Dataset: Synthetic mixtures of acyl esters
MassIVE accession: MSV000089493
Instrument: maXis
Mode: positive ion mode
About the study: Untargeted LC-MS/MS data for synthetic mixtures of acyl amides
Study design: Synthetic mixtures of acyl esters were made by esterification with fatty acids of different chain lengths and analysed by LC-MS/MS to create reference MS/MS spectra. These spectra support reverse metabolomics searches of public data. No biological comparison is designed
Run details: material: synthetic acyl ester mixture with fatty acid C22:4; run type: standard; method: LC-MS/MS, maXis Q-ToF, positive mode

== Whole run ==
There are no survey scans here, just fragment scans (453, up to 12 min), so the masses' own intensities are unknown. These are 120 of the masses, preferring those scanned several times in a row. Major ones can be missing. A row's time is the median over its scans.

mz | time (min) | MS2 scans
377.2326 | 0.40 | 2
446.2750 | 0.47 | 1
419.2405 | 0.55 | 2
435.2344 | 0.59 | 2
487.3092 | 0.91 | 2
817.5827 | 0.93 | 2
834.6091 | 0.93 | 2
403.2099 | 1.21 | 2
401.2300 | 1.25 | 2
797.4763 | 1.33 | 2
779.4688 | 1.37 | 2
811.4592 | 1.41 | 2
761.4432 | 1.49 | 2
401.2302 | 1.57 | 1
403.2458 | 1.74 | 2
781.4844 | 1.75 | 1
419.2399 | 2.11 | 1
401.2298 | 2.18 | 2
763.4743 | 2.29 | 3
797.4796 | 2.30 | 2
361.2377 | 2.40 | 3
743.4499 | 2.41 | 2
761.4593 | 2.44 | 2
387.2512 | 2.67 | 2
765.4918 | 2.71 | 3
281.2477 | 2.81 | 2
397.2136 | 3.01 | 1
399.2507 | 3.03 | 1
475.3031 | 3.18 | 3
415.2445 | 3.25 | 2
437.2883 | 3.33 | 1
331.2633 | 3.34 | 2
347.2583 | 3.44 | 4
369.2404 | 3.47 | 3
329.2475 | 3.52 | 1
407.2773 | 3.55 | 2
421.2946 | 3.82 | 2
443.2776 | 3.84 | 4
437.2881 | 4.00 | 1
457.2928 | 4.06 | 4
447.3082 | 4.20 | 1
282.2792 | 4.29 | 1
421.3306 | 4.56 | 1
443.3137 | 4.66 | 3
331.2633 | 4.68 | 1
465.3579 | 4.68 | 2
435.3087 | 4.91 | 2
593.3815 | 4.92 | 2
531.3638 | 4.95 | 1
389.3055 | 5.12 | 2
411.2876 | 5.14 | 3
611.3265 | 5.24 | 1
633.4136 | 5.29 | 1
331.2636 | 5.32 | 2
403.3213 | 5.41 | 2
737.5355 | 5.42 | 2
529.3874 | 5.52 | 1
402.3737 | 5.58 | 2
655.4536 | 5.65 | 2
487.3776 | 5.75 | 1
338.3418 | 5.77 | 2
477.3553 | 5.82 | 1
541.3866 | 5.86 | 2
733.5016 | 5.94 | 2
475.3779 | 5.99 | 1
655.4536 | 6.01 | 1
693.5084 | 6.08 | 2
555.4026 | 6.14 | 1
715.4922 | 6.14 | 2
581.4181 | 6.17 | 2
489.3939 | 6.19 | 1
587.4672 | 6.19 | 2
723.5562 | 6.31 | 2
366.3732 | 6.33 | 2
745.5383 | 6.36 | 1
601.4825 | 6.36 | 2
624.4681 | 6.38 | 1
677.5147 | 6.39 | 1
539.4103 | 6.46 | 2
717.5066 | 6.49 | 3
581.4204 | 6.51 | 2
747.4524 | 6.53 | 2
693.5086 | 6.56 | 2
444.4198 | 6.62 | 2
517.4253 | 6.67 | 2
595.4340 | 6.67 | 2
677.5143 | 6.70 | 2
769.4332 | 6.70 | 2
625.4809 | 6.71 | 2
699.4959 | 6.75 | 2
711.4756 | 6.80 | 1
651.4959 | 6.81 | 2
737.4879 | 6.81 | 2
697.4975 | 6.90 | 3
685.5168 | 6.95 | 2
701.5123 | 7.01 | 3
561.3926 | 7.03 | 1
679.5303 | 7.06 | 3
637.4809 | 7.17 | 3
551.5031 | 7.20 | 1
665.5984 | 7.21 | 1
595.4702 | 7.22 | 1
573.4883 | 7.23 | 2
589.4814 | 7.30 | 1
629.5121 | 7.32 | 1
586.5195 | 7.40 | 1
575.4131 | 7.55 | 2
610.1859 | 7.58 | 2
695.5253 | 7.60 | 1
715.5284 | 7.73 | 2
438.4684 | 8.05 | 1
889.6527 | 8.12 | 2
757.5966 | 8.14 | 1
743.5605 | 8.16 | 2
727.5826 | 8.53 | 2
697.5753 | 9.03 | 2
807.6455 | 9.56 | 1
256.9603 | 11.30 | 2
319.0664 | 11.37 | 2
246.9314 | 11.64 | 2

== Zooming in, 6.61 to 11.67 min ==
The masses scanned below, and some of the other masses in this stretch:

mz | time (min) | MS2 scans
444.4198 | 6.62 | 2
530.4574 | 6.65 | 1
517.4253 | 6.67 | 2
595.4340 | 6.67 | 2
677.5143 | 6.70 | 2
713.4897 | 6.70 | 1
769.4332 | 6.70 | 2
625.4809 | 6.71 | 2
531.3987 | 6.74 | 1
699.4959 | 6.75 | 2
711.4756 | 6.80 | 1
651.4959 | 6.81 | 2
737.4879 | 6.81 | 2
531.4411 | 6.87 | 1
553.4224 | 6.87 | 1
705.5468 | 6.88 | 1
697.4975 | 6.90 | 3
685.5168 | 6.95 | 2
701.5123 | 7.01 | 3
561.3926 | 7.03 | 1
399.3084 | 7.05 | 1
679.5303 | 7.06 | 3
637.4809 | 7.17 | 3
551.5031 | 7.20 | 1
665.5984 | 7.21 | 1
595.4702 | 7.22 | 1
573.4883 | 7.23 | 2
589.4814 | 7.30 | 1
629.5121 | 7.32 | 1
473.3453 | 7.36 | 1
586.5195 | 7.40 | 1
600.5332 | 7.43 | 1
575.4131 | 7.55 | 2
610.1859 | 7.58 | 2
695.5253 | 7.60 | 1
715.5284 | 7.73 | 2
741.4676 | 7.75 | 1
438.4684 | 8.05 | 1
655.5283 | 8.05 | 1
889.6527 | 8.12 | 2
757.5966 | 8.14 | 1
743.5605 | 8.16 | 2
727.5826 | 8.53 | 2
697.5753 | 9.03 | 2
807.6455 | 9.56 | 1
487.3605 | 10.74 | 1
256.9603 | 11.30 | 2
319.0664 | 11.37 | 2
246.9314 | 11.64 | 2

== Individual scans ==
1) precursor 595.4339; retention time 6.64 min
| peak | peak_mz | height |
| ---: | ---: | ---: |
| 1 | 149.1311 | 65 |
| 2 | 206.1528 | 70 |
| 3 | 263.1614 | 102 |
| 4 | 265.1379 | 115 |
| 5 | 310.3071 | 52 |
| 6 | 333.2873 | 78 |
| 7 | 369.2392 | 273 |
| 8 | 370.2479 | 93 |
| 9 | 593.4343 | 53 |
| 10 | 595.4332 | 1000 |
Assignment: Ion formula probably C36H60NaO5+. This ion alone may not settle the call. Confidence 0.82.
Peak formulas, by exact mass: m/z 263.1614 C14H24NaO3+; m/z 369.2392 C22H34NaO3+; m/z 370.2479 C22H35NaO3+•; m/z 595.4332 C36H60NaO5+ precursor

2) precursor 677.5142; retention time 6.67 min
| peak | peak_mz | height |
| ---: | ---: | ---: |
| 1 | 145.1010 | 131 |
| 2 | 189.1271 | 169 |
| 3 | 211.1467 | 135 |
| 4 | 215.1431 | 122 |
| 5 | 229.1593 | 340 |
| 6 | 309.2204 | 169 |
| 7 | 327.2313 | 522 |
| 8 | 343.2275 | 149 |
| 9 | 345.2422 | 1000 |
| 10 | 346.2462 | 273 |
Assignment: No confident formula. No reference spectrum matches.

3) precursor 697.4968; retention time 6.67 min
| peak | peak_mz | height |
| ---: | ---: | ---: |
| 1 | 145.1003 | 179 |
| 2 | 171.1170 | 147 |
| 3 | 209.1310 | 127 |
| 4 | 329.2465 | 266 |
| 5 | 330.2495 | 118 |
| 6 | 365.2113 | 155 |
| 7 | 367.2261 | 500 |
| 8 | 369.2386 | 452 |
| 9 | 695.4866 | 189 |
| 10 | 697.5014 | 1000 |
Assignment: No confident formula. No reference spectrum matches.

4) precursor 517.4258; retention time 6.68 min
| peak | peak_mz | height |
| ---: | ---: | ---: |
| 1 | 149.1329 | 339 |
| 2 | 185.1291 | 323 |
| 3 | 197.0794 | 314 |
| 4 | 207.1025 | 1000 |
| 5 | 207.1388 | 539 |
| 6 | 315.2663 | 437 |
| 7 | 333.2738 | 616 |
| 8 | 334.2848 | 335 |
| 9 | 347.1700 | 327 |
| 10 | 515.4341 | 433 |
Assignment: The ion is C33H57O4+. This scan alone may not settle the call.

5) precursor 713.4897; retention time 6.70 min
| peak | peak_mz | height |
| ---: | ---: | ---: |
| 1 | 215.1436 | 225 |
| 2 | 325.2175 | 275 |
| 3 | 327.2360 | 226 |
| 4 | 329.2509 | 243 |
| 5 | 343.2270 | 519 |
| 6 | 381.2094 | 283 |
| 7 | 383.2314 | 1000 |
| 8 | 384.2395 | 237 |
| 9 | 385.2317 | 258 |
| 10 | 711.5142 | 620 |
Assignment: No confident formula. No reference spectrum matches.

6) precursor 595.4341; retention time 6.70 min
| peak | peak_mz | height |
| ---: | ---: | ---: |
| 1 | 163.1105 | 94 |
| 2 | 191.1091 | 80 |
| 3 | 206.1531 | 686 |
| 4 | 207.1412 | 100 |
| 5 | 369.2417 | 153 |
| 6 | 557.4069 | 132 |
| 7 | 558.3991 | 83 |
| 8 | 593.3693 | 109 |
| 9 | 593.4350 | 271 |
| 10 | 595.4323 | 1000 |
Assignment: Ion formula probably C36H60NaO5+. This ion alone may not settle the call.

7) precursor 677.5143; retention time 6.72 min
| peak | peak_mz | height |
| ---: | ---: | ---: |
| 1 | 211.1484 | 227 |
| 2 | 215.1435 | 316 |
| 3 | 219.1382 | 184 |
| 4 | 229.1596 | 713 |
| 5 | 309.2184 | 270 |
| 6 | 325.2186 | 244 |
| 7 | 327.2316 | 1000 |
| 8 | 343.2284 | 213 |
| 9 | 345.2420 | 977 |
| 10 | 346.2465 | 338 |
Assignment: No confident formula. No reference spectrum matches.

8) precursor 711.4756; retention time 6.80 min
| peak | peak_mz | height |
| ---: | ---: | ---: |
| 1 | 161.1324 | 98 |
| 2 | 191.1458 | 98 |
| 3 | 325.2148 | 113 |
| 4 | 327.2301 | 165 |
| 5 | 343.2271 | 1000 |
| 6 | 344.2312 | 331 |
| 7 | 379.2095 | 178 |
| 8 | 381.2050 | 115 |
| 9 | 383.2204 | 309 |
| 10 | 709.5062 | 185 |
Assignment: Low-mass fragments fit 161.1324 C12H17+. No confident formula. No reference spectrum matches.

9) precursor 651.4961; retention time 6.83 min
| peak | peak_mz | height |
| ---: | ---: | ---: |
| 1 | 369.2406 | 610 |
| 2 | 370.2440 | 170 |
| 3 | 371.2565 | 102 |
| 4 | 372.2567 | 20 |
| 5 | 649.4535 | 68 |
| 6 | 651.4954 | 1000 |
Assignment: C40H68NaO5+; most likely C40H68O5 as [M+Na]+. No structure assigned. Confidence 0.95.
Peak formulas, by exact mass: m/z 369.2406 C24H33O3+; m/z 371.2565 C24H35O3+; m/z 651.4954 C40H68NaO5+ precursor

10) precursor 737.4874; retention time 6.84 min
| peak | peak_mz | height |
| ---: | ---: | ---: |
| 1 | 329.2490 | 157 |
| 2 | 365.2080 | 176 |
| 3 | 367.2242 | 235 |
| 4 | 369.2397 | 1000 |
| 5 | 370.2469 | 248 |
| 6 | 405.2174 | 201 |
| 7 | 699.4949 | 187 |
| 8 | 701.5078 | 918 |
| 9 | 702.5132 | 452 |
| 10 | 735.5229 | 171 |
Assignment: Precursor loses HCl to 701.5078. No confident formula. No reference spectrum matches.

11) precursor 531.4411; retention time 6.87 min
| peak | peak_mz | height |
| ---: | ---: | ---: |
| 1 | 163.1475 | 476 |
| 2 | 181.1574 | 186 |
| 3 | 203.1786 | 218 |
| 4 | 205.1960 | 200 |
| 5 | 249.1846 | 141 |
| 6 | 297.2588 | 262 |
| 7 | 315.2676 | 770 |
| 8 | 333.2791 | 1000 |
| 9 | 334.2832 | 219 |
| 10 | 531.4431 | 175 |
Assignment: *OC(CCCCCCCCC)CC(=O)O with * = one 22:4 acyl chain, C34H58O4, [M+H]+ (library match).
Peak formulas, by exact mass: m/z 163.1475 C12H19+; m/z 181.1574 C12H21O+; m/z 203.1786 C15H23+; m/z 249.1846 C16H25O2+; m/z 315.2676 C22H35O+; m/z 333.2791 C22H37O2+; m/z 531.4431 C34H59O4+ precursor

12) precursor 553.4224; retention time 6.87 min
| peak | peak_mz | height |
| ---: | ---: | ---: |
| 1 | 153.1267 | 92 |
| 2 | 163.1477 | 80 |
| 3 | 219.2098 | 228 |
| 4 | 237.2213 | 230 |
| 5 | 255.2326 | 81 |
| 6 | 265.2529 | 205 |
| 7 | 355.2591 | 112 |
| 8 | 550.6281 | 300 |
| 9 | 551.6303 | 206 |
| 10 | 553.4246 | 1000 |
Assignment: Comes out with scan 11, and together they fit one molecule, C34H58O4, as [M+H]+ there and [M+Na]+ here. That would make the ion C34H58NaO4+.
Peak formulas, by exact mass: m/z 153.1267 C10H17O+; m/z 163.1477 C12H19+; m/z 219.2098 C16H27+; m/z 237.2213 C16H29O+; m/z 265.2529 C18H33O+; m/z 355.2591 C22H36NaO2+; m/z 553.4246 C34H58NaO4+ precursor

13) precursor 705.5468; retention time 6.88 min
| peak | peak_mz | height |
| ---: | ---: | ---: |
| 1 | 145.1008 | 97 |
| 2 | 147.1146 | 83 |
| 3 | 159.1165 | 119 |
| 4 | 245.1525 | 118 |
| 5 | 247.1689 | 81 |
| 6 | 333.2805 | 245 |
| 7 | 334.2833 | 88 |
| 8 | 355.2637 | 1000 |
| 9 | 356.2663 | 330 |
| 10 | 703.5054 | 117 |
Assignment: Low-mass fragments fit 159.1165 C12H15+. No confident formula. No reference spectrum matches.

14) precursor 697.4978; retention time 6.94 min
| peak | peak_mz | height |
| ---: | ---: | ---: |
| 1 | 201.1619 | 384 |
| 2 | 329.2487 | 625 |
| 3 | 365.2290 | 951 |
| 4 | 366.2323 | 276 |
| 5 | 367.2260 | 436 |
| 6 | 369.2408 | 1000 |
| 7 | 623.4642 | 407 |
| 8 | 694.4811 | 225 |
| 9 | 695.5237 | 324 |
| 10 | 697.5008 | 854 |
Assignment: No confident formula. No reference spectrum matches.

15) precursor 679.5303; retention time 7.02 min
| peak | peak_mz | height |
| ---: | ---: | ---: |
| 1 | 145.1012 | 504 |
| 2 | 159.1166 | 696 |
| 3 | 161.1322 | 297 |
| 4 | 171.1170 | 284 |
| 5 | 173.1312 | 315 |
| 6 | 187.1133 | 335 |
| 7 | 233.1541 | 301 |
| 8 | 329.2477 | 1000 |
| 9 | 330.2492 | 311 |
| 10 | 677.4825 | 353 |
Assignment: Low-mass fragments fit 161.1322 C12H17+, 159.1166 C12H15+. No confident formula. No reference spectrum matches.

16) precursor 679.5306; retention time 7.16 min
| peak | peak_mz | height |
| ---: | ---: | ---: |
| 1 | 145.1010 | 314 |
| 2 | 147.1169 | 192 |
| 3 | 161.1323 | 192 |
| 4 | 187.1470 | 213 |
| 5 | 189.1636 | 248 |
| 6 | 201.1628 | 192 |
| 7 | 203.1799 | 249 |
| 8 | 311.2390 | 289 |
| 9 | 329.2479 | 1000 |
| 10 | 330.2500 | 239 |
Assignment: Low-mass fragments fit 161.1323 C12H17+. No confident formula. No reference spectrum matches.

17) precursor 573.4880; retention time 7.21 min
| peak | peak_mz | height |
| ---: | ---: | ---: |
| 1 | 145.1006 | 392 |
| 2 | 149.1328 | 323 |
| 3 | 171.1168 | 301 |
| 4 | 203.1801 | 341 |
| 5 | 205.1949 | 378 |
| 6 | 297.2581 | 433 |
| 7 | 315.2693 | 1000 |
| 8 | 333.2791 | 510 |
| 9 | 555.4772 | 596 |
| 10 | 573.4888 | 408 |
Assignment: Ion formula probably C37H65O4+. This ion alone may not settle the call. Confidence 0.65.
Peak formulas, by exact mass: m/z 149.1328 C11H17+; m/z 171.1168 C13H15+; m/z 205.1949 C15H25+; m/z 333.2791 C22H37O2+; m/z 555.4772 C37H63O3+; m/z 573.4888 C37H65O4+ precursor

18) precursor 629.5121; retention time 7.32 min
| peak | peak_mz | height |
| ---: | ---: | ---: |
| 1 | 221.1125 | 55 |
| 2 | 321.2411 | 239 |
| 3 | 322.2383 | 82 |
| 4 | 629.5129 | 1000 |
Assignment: Ion formula probably C40H69O5+. This scan alone may not settle the call. Confidence 0.56.
Peak formulas, by exact mass: m/z 321.2411 C20H33O3+; m/z 629.5129 C40H69O5+ precursor

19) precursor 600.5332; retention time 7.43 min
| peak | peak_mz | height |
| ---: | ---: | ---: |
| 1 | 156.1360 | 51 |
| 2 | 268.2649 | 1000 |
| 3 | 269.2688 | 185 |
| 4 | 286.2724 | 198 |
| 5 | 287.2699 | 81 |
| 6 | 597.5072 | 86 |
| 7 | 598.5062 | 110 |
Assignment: Ion formula probably C39H70NO3+.

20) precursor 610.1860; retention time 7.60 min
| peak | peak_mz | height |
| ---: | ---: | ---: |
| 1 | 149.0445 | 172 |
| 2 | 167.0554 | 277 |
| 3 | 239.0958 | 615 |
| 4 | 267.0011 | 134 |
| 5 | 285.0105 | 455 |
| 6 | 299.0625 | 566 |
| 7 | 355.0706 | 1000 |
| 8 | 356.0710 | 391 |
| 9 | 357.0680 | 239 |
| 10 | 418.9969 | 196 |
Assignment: Likely siloxane background ion. Confidence 0.95.

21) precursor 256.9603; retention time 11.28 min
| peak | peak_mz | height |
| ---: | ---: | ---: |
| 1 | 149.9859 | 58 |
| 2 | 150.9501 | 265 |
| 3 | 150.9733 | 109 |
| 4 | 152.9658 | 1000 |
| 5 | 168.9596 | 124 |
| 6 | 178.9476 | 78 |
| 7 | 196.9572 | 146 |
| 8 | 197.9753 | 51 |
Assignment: Likely inorganic or metal-containing ion. Confidence 0.80.

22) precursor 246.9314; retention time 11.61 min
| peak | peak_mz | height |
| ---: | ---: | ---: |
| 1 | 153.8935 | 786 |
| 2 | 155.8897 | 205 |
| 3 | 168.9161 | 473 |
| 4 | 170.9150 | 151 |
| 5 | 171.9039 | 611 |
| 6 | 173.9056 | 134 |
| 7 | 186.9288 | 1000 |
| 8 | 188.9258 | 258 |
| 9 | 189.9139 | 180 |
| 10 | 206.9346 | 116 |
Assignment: Likely inorganic or metal-containing ion. Confidence 0.80.

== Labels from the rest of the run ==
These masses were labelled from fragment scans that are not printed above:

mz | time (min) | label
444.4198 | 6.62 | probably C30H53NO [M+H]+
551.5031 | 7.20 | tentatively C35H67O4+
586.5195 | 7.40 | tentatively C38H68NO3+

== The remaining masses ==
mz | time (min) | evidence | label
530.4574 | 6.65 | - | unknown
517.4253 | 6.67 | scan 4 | probably C33H57O4+
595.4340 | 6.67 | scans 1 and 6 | tentatively C36H60NaO5+
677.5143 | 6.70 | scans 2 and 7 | unknown
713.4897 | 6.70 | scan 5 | unknown
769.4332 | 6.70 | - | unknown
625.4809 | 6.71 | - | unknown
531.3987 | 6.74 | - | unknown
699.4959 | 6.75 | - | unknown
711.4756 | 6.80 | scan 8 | unknown
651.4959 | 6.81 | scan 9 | probably C40H68O5 [M+Na]+
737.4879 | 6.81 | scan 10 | unknown
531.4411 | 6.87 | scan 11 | probably C34H58O4 [M+H]+
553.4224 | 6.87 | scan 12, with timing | probably [M+Na]+ of the molecule that gives 531.4411 (C34H58O4)
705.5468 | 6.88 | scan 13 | unknown
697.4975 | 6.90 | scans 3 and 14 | unknown
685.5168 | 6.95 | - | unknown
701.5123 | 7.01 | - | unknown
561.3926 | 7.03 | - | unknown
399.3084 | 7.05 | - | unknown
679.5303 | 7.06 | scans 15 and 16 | unknown
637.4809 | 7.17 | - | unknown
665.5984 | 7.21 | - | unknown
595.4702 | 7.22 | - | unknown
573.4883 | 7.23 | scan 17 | tentatively C37H65O4+
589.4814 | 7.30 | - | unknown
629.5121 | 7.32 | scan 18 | tentatively C40H69O5+
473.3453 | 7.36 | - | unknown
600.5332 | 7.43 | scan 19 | tentatively C39H70NO3+
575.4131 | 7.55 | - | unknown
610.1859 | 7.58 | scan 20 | probably a siloxane background ion
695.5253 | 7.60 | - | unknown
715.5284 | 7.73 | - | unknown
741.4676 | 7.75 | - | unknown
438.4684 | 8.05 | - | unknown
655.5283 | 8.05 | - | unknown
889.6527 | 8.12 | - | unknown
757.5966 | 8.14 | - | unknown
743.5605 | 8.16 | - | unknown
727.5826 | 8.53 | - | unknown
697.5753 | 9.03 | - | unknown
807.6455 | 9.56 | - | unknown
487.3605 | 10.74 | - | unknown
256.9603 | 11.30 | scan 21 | probably an inorganic or metal-containing ion
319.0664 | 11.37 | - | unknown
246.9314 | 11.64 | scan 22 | probably an inorganic or metal-containing ion

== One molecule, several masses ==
- At 6.87 min, 2 masses probably come from one molecule, C34H58O4: 531.4411 [M+H]+ and 553.4224 [M+Na]+.